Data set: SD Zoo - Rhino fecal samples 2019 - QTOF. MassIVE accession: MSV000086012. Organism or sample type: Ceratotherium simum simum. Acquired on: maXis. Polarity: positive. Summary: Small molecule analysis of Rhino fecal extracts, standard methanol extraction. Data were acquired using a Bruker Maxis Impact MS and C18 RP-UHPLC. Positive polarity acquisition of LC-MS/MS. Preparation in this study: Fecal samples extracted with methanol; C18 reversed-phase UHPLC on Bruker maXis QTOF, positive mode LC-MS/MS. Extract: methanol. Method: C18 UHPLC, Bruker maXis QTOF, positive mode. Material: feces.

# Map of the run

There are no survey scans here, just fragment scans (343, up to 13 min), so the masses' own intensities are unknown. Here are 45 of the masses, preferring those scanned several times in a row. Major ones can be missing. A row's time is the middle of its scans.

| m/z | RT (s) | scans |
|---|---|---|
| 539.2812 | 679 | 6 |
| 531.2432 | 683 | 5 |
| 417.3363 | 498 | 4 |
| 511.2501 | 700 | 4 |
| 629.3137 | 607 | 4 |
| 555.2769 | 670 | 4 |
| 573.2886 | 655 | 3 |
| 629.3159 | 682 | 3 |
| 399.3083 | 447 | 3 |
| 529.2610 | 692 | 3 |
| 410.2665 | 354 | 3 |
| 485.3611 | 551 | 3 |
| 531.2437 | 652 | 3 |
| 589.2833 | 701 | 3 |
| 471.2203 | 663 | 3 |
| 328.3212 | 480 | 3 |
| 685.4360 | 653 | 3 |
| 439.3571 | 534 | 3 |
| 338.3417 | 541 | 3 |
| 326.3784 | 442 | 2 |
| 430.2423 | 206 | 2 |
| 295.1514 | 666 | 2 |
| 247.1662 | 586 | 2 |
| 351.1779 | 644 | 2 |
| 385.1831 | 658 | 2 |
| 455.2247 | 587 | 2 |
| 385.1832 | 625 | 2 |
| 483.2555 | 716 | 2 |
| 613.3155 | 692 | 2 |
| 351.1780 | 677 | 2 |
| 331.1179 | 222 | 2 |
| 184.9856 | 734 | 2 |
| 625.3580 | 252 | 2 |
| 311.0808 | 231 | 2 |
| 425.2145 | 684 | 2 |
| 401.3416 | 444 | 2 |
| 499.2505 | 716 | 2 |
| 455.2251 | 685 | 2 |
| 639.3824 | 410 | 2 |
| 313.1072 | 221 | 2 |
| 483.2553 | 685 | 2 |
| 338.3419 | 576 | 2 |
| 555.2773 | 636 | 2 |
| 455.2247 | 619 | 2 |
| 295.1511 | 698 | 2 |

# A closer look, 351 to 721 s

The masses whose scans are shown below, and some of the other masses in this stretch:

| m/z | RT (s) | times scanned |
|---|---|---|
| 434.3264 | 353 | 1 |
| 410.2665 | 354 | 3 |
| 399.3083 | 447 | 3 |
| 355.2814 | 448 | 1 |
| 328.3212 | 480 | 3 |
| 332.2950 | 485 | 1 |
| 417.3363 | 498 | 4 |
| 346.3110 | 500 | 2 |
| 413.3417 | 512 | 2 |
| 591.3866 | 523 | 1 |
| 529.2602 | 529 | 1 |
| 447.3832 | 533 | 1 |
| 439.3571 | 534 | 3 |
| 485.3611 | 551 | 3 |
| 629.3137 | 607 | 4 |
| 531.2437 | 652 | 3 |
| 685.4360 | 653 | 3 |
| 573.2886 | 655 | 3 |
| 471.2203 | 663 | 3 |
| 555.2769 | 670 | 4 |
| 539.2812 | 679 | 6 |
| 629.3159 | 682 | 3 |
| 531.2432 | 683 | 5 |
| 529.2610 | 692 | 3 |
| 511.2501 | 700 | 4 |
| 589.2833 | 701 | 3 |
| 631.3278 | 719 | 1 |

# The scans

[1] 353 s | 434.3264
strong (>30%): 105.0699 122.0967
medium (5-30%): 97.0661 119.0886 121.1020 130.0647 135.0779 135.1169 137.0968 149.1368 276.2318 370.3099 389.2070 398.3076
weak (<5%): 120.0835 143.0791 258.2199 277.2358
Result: Tentative composition C26H44NO4+.
Peak formulas, by exact mass:
105.0699 C8H9+
121.1020 C9H13+
122.0967 C8H12N+
130.0647 C9H8N+
135.1169 C10H15+
137.0968 C9H13O+
258.2199 C18H28N+
276.2318 C18H30NO+
277.2358 C15H33O4+
370.3099 C25H40NO+ (loss of CH2O2 + H2O)
398.3076 C26H40NO2+ (loss of 2 H2O)

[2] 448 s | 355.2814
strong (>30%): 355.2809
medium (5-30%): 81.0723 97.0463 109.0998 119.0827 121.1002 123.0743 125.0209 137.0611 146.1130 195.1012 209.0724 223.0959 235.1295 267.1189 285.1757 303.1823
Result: Tentative composition C21H39O4+. This scan alone may not settle the call.

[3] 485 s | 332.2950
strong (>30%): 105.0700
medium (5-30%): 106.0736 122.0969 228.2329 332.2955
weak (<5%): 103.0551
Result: C22H38NO+; most likely C22H37NO as [M+H]+. No structure assigned. Likely class: Fatty Acyls.
Peak formulas, by exact mass:
105.0700 C8H9+
122.0969 C8H12N+
228.2329 C14H30NO+
332.2955 C22H38NO+ precursor

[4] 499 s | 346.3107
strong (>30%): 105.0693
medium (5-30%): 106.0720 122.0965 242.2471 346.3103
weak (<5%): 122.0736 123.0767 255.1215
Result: C23H40NO+; most likely C23H39NO as [M+H]+. No structure assigned.
Peak formulas, by exact mass:
105.0693 C8H9+
122.0965 C8H12N+
242.2471 C15H32NO+
346.3103 C23H40NO+ precursor
Ranked candidates for C23H39NO [M+H]+:
N-(2-phenylethyl)pentadecanamide, CCCCCCCCCCCCCCC(=O)NCCc1ccccc1 (0.05)
not listed (0.95)

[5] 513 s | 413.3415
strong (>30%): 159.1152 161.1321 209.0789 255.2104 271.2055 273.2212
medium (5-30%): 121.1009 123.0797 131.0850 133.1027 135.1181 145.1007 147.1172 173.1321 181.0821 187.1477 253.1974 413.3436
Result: Ion formula C28H45O2+; adduct and structure open. Likely class: Steroids and steroid derivatives.
Peak formulas, by exact mass:
121.1009 C9H13+
123.0797 C8H11O+
131.0850 C10H11+
145.1007 C11H13+
147.1172 C11H15+
161.1321 C12H17+
173.1321 C13H17+
187.1477 C14H19+
255.2104 C19H27+
271.2055 C19H27O+
273.2212 C19H29O+
413.3436 C28H45O2+ precursor
Ranked candidates for C28H44O2 [M+H]+:
CC1CCC2(CC1)OC1CC3C4CC=C5CC(O)CCC5(C)C4CCC3(C)C1C2C (0.06)
CC(=CC(=O)C(C)C1CCC2C3CC=C4CC(O)CCC4(C)C3CCC12C)C(C)C (0.06)
C=CC(C(=O)CCC(C)C)C1CCC2C3CC=C4CC(C)(O)CCC4C3CCC12C (0.04)
not listed (0.84)

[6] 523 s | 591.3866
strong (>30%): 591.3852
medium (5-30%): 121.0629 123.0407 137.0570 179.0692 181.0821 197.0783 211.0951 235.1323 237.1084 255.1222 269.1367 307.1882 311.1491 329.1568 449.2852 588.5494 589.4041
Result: Formula candidates: C32H56NaO8+ 0.13.

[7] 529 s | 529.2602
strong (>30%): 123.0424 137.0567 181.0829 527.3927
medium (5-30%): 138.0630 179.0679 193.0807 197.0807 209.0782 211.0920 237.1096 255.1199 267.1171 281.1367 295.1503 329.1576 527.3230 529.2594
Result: Not annotated.

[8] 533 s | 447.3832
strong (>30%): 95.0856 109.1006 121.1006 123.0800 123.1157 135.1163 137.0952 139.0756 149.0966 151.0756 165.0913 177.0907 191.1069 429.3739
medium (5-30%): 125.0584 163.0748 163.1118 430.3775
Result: Ion formula C29H51O3+; adduct and structure open.
Peak formulas, by exact mass:
95.0856 C7H11+
109.1006 C8H13+
121.1006 C9H13+
123.0800 C8H11O+
123.1157 C9H15+
125.0584 C7H9O2+
135.1163 C10H15+
137.0952 C9H13O+
139.0756 C8H11O2+
149.0966 C10H13O+
151.0756 C9H11O2+
163.1118 C11H15O+
165.0913 C10H13O2+
191.1069 C12H15O2+
429.3739 C29H49O2+ (loss of H2O)

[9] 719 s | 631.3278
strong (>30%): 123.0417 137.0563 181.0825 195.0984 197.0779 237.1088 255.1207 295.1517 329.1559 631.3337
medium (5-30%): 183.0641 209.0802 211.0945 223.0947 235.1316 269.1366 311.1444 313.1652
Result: Formula candidates: C29H52NaO13+ 0.09.

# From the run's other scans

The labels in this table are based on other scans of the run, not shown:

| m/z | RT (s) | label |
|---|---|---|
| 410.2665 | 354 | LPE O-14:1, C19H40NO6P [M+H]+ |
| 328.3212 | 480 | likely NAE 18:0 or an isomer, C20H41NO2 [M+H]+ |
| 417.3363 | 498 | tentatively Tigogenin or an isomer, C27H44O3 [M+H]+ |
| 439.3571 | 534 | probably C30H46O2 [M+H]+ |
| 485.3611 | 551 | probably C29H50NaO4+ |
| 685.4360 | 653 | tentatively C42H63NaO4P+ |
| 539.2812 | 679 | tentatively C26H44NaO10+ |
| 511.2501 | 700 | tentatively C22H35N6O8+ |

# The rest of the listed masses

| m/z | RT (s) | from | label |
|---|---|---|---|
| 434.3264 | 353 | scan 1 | tentatively C26H44NO4+ |
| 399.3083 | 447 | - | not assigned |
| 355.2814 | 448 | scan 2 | tentatively C21H39O4+ |
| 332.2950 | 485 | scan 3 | probably C22H37NO [M+H]+ |
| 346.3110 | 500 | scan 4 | probably C23H39NO [M+H]+ |
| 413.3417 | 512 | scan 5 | C28H45O2+ |
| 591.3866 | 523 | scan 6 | not assigned |
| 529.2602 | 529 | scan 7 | not assigned |
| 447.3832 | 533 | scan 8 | C29H51O3+ |
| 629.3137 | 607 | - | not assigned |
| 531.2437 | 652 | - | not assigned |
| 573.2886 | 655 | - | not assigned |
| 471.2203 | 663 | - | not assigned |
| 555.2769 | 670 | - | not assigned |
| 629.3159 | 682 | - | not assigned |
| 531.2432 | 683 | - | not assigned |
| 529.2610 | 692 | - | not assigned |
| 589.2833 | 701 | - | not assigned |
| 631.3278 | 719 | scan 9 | not assigned |